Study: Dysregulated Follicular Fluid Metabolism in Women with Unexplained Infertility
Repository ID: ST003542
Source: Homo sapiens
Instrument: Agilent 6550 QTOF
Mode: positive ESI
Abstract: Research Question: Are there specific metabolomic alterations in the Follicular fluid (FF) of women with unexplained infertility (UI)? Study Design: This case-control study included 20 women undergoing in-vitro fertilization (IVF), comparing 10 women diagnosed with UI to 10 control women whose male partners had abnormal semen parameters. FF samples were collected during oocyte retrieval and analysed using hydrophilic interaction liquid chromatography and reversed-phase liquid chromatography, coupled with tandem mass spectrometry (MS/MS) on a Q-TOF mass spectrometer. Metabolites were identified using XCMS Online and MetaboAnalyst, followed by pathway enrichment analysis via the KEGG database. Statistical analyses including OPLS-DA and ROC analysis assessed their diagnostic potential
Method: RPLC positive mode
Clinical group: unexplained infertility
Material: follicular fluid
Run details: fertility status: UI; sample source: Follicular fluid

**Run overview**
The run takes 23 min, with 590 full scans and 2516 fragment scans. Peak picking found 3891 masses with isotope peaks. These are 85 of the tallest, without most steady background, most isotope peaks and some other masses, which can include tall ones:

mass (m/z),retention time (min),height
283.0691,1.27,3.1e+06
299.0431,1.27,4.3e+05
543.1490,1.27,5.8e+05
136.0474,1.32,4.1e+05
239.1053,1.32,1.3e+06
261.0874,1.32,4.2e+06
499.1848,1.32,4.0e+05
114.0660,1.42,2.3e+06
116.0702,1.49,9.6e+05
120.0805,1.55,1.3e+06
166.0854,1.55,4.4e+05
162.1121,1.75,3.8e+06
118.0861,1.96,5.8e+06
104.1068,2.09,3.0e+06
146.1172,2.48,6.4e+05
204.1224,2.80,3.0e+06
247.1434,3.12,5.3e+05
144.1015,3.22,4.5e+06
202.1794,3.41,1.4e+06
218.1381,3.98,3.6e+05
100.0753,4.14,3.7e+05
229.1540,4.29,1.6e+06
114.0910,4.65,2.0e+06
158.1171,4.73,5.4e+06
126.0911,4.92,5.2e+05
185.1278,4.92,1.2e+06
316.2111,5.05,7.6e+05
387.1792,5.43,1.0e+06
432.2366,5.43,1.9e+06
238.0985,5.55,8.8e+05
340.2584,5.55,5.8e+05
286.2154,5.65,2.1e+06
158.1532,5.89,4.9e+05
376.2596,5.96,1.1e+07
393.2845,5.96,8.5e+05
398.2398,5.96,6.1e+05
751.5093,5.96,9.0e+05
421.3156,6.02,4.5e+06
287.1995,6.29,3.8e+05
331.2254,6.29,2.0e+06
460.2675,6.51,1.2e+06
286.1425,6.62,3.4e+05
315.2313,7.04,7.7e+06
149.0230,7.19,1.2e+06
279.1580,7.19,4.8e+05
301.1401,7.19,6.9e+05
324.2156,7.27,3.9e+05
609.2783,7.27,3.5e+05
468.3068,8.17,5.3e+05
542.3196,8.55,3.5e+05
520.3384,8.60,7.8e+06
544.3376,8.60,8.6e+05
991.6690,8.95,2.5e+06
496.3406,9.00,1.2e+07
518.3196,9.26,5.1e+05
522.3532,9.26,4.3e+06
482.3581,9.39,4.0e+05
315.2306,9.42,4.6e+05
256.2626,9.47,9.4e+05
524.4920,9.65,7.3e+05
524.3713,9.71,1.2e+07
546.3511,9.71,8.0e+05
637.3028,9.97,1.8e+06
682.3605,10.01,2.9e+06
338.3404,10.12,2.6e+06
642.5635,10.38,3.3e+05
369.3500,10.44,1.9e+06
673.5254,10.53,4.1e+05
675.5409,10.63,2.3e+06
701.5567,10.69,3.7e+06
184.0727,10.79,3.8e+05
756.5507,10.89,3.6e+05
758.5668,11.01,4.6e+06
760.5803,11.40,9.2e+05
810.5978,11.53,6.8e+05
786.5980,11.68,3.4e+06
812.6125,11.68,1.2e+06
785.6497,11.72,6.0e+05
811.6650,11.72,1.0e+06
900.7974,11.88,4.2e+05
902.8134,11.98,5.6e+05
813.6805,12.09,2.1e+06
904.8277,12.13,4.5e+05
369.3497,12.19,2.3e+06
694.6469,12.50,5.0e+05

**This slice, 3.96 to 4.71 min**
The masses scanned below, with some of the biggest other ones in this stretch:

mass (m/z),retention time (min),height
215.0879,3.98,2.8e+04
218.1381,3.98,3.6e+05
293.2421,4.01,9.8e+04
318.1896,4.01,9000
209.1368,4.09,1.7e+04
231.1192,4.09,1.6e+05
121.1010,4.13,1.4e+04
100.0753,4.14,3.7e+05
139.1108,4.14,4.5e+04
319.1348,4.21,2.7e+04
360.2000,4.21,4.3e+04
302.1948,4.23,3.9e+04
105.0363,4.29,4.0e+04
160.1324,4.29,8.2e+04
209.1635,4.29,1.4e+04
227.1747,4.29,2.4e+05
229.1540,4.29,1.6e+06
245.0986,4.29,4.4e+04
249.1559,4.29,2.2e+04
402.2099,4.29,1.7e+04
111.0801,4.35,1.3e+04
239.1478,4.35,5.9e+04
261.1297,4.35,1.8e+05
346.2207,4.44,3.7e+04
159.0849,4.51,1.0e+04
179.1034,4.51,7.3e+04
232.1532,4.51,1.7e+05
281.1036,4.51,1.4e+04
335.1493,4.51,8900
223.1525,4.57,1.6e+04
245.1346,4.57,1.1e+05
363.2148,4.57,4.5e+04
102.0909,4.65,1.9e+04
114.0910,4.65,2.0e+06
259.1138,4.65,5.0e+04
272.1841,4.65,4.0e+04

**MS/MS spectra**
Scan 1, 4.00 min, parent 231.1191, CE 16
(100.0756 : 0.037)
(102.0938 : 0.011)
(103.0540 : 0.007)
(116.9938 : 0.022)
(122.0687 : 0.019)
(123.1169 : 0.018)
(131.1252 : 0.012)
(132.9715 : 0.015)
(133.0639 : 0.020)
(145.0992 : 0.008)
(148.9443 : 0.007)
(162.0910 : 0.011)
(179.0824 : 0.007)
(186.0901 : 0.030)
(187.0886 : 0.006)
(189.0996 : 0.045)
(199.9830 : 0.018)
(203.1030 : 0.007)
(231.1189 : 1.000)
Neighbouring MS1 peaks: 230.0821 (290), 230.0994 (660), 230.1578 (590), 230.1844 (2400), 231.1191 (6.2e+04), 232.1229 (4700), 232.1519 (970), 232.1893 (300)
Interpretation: Tentative composition C9H20NaO5+. This ion alone may not settle the call.

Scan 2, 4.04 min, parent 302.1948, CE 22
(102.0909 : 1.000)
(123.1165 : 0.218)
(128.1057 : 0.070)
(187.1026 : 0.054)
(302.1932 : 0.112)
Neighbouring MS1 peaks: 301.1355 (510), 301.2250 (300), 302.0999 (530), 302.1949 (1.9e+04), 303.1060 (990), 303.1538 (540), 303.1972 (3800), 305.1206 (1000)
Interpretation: [M+H]+ of C15H27NO5; a weak lead is CC1(C)CC(OC(=O)CCC(=O)O)CC(C)(C)N1CCO or something close to it.
Peak formulas, by exact mass:
- 102.0909 C5H12NO+
- 123.1165 C9H15+
- 128.1057 C7H14NO+
- 302.1932 C15H28NO5+ (precursor)
Candidates for C15H27NO5 [M+H]+, with the chance of each:
- CC1(C)CC(OC(=O)CCC(=O)O)CC(C)(C)N1CCO, p=0.43
- CCON1C(C)(C)CC(OC(=O)CCC(=O)O)CC1(C)C, p=0.10
- CC(O)N1C(C)(C)CC(OC(=O)CCC(=O)O)CC1(C)C, p=0.05
- none of these, p=0.42

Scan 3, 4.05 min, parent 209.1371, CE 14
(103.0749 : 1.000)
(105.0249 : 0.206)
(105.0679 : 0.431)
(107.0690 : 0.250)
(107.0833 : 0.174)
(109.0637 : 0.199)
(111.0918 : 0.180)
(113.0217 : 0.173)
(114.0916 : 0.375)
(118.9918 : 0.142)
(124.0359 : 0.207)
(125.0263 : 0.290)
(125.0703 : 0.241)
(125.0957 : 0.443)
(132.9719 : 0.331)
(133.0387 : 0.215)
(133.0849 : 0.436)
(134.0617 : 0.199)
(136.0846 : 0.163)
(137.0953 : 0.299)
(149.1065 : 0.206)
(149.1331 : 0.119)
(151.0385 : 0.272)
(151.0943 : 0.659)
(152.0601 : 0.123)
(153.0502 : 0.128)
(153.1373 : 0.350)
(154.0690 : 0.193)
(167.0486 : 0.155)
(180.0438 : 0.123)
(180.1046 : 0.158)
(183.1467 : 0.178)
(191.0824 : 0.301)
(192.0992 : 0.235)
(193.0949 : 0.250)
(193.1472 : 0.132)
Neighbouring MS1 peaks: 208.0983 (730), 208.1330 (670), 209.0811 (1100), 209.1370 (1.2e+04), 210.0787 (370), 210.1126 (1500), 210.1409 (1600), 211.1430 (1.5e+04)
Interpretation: Low-mass fragments fit 153.1373 C9H17N2+, 149.1065 C9H13N2+, 133.0849 C6H13O3+, 125.0703 C6H9N2O+, 107.0690 C4H11O3+, 103.0749 C5H11O2+.

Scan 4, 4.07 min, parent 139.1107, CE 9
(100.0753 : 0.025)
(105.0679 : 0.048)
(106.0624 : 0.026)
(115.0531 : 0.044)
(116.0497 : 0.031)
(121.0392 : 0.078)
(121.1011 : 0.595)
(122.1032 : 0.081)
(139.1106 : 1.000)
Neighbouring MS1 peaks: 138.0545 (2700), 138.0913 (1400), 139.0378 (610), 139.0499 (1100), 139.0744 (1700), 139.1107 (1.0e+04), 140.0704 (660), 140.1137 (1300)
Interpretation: Tentative composition C9H15O+.
Peak formulas, by exact mass:
- 121.1011 C9H13+ (loss of H2O)
- 139.1106 C9H15O+ (precursor)

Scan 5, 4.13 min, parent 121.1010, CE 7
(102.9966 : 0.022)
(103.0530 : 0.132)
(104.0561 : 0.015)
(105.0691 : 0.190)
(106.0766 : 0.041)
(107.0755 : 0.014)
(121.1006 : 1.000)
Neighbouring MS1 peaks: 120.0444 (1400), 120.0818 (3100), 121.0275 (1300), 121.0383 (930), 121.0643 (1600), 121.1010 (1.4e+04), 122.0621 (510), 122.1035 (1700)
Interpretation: Composition C9H13+; not identified further. This scan alone may not settle the call.
Peak formulas, by exact mass:
- 105.0691 C8H9+ (loss of CH4)
- 106.0766 C8H10+•
- 121.1006 C9H13+ (precursor)

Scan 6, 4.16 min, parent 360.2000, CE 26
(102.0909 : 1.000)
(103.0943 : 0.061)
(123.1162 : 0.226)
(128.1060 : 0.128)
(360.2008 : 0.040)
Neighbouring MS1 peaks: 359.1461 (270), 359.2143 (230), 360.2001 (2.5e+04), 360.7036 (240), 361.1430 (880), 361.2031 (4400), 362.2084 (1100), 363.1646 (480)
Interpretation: C17H30NO7+; most likely C17H29NO7 as [M+H]+. No structure assigned.
Peak formulas, by exact mass:
- 102.0909 C5H12NO+
- 123.1162 C9H15+
- 128.1060 C7H14NO+
- 360.2008 C17H30NO7+ (precursor)
Candidates for C17H29NO7 [M+H]+, with the chance of each:
- CC1(C)CC(OC(=O)CC(CC(=O)O)C(=O)O)CC(C)(C)N1CCO (in silico), p=0.13
- none of these, p=0.87

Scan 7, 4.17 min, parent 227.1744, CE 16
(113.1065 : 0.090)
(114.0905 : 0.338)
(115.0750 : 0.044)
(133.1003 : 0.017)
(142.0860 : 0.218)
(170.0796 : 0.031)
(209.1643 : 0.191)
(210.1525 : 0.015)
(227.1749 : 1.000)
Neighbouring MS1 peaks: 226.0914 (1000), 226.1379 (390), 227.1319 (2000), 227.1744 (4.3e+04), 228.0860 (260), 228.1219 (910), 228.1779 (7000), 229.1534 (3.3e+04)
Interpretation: Composition C12H23N2O2+; not identified further.
Peak formulas, by exact mass:
- 113.1065 C6H13N2+
- 114.0905 C6H12NO+
- 115.0750 C6H11O2+
- 133.1003 C10H13+
- 142.0860 C7H12NO2+ (loss of C5H11N)
- 209.1643 C12H21N2O+ (loss of H2O)
- 227.1749 C12H23N2O2+ (precursor)

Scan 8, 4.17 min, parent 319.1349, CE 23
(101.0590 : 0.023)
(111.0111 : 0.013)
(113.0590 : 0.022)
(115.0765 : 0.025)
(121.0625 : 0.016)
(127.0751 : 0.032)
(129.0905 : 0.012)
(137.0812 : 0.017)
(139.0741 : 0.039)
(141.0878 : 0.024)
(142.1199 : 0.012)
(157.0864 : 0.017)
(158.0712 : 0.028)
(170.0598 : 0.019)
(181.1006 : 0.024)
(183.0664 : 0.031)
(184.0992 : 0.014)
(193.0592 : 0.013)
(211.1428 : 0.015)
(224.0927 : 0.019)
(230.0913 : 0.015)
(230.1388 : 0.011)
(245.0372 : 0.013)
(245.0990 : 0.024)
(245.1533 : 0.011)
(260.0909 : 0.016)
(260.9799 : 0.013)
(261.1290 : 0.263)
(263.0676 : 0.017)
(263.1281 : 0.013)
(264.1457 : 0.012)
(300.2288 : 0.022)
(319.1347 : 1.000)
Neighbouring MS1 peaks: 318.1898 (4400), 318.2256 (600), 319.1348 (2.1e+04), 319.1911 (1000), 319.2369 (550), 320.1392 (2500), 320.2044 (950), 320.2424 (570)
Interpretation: Tentative composition C12H24NaO8+.
Peak formulas, by exact mass:
- 101.0590 C5H9O2+
- 113.0590 C6H9O2+
- 121.0625 C6H10NaO+
- 127.0751 C7H11O2+
- 129.0905 C7H13O2+
- 139.0741 C8H11O2+
- 141.0878 C6H14NaO2+
- 158.0712 C11H10O+•
- 245.0990 C9H18NaO6+ (loss of C3H6O2)
- 261.1290 C10H22NaO6+ (loss of C2H2O2)
- 319.1347 C12H24NaO8+ (precursor)

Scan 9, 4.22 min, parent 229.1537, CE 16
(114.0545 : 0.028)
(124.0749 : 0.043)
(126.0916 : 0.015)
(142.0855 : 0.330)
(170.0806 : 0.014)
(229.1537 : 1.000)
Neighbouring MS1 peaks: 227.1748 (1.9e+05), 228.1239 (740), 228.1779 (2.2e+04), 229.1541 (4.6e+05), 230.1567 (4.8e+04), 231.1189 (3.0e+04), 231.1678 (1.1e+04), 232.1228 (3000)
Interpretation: Composition C11H21N2O3+; not identified further.
Peak formulas, by exact mass:
- 114.0545 C5H8NO2+
- 124.0749 C7H10NO+
- 142.0855 C7H12NO2+ (loss of C4H9NO)
- 170.0806 C8H12NO3+ (loss of C3H9N)
- 229.1537 C11H21N2O3+ (precursor)
Candidates, with the chance of each:
- Tmap, CC(C(=O)N1CCCC1C(=O)[O-])[N+](C)(C)C as [M]+, p=0.55
- C[N+](C)(C)CCC(=O)N1CCCC1C(=O)O as [M]+ (in silico), p=0.03
- none of these, p=0.42

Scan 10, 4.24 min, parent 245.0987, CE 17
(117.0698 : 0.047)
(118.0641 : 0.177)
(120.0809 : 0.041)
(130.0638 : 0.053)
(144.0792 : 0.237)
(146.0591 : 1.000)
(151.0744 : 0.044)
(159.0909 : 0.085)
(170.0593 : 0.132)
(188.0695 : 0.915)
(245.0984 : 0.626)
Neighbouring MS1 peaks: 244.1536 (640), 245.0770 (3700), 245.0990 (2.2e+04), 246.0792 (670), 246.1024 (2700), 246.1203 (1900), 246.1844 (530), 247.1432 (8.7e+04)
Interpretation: Low-mass fragments fit 118.0641 C8H8N+.

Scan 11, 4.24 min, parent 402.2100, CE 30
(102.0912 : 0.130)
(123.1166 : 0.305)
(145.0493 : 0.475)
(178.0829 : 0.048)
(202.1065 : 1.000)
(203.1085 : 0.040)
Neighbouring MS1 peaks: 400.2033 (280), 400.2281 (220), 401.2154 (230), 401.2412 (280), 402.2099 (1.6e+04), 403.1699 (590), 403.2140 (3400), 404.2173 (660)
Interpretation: C19H32NO8+; most likely C19H31NO8 as [M+H]+. No structure assigned. Likely class: Carboxylic acids and derivatives.
Peak formulas, by exact mass:
- 102.0912 C5H12NO+
- 123.1166 C9H15+
- 145.0493 C6H9O4+
- 202.1065 C9H16NO4+
Candidates for C19H31NO8 [M+H]+, with the chance of each:
- CC1(C)CC(OC(=O)CCC(=O)O)CC(C)(C)N1CCOC(=O)CCC(=O)O (in silico), p=0.22
- none of these, p=0.78

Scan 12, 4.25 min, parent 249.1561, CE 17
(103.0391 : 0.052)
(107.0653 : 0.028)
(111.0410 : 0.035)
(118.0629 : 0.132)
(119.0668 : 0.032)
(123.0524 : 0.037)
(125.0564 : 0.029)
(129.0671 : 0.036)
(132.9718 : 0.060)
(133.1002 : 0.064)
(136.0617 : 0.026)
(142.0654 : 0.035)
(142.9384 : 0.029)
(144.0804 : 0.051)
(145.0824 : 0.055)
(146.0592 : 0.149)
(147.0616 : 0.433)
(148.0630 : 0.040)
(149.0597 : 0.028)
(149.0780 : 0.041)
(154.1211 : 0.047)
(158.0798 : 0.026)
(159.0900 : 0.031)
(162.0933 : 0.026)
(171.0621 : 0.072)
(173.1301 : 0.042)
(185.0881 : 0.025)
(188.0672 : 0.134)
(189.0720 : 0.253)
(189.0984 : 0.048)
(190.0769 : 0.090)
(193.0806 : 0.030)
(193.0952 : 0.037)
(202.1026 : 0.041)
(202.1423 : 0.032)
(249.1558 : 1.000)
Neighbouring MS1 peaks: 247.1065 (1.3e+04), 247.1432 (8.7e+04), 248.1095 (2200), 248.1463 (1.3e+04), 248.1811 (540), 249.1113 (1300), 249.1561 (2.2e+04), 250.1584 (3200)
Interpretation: Appears at about the same time as scan 7, and the two masses fit one molecule, C12H22N2O2, as [M+H]+ there and [M+Na]+ here. That would make the ion C12H22N2NaO2+.

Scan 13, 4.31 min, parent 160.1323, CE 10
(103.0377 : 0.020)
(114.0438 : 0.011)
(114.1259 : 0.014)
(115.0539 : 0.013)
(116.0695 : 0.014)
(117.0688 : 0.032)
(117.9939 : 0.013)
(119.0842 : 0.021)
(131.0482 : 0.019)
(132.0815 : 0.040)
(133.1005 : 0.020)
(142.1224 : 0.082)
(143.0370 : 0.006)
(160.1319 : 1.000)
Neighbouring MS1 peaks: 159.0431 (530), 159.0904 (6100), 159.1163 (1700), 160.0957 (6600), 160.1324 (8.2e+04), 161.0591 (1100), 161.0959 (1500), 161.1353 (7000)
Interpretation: Composition C8H18NO2+; not identified further.

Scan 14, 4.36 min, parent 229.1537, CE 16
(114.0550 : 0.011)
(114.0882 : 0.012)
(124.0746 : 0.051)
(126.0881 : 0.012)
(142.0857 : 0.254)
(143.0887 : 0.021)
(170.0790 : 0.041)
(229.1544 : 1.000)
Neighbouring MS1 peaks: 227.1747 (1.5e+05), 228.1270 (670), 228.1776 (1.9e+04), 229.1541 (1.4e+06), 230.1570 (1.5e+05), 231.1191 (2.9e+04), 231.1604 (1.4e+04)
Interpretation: Composition C11H21N2O3+; not identified further.
Peak formulas, by exact mass:
- 114.0550 C5H8NO2+
- 124.0746 C7H10NO+
- 142.0857 C7H12NO2+ (loss of C4H9NO)
- 229.1544 C11H21N2O3+ (precursor)
Candidates, with the chance of each:
- Tmap, CC(C(=O)N1CCCC1C(=O)[O-])[N+](C)(C)C as [M]+, p=0.54
- C[N+](C)(C)CCC(=O)N1CCCC1C(=O)O as [M]+ (in silico), p=0.03
- none of these, p=0.43

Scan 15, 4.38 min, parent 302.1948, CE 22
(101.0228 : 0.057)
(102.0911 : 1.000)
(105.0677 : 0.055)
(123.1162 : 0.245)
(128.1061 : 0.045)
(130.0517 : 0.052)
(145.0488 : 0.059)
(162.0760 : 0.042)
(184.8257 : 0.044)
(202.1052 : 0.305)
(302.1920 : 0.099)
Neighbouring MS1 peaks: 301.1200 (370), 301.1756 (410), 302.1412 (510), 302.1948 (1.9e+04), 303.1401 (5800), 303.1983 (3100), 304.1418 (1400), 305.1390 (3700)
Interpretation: C15H28NO5+; most likely C15H27NO5 as [M+H]+. No structure assigned.
Peak formulas, by exact mass:
- 101.0228 C4H5O3+
- 102.0911 C5H12NO+
- 123.1162 C9H15+
- 128.1061 C7H14NO+
- 145.0488 C6H9O4+
- 162.0760 C6H12NO4+
- 202.1052 C9H16NO4+
- 302.1920 C15H28NO5+ (precursor)

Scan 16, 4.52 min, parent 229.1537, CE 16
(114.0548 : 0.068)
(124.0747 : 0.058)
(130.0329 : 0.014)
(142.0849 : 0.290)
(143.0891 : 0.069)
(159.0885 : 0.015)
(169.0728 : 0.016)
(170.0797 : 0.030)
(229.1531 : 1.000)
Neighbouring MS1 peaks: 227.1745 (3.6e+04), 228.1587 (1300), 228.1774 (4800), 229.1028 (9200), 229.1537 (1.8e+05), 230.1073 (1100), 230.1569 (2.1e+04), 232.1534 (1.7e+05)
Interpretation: Composition C11H21N2O3+; not identified further.
Peak formulas, by exact mass:
- 114.0548 C5H8NO2+
- 124.0747 C7H10NO+
- 142.0849 C7H12NO2+ (loss of C4H9NO)
- 170.0797 C8H12NO3+ (loss of C3H9N)
- 229.1531 C11H21N2O3+ (precursor)
Candidates, with the chance of each:
- Tmap, CC(C(=O)N1CCCC1C(=O)[O-])[N+](C)(C)C as [M]+, p=0.53
- C[N+](C)(C)CCC(=O)N1CCCC1C(=O)O as [M]+ (in silico), p=0.03
- none of these, p=0.44

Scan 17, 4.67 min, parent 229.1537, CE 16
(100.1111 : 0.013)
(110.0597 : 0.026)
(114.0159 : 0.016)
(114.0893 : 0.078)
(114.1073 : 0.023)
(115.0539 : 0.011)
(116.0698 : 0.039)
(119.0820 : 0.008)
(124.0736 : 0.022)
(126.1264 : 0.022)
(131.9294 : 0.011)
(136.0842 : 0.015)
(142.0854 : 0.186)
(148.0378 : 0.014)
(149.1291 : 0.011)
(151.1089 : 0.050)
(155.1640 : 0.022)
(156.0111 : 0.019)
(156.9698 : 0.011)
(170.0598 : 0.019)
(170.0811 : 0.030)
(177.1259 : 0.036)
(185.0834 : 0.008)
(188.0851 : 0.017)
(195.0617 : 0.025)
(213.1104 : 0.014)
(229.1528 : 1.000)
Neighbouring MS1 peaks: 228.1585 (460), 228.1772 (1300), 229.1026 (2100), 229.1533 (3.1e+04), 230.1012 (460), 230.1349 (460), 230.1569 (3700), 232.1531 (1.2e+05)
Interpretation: Tentative composition C11H21N2O3+.

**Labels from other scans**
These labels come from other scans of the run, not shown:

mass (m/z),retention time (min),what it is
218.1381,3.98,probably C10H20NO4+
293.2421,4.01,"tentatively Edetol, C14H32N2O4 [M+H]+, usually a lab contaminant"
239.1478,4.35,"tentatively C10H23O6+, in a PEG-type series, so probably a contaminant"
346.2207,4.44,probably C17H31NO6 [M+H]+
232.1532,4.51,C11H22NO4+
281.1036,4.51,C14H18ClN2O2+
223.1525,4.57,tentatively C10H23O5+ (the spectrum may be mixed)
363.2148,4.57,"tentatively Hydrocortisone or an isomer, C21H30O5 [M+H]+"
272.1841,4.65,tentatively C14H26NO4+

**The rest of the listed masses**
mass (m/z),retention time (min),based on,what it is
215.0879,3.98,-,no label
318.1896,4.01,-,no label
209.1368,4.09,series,"likely an ethoxylated polymer, in a series 44.026 Da apart in neutral mass"
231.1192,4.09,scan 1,"tentatively C9H20NaO5+, in a PEG-type series, so probably a contaminant"
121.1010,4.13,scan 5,probably C9H13+
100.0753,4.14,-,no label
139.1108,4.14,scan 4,tentatively C9H15O+
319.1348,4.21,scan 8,"tentatively C12H24NaO8+, in a PEG-type series, so probably a contaminant"
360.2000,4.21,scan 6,probably C17H29NO7 [M+H]+
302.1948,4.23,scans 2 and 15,"tentatively CC1(C)CC(OC(=O)CCC(=O)O)CC(C)(C)N1CCO or an isomer, C15H27NO5 [M+H]+, usually a lab contaminant"
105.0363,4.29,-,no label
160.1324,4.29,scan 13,probably C8H18NO2+
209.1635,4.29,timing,probably [M+H-H2O]+ of the molecule that gives 227.1747 (C12H22N2O2)
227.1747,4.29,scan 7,"C12H23N2O2+, which with 249.1559 and 209.1635 fits [M+H]+ of C12H22N2O2"
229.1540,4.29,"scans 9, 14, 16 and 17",C11H21N2O3+
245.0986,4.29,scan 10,no label
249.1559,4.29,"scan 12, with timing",probably [M+Na]+ of the molecule that gives 227.1747 (C12H22N2O2)
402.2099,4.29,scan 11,probably C19H31NO8 [M+H]+
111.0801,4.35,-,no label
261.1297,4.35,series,"likely an ethoxylated polymer, in a series 44.026 Da apart in neutral mass"
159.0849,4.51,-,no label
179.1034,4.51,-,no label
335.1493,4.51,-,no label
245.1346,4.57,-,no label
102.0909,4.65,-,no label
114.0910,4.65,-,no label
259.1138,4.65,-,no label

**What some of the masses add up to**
- At 4.29 min, 3 masses probably come from one molecule, C12H22N2O2: 227.1747 [M+H]+, 249.1559 [M+Na]+ and 209.1635 [M+H-H2O]+.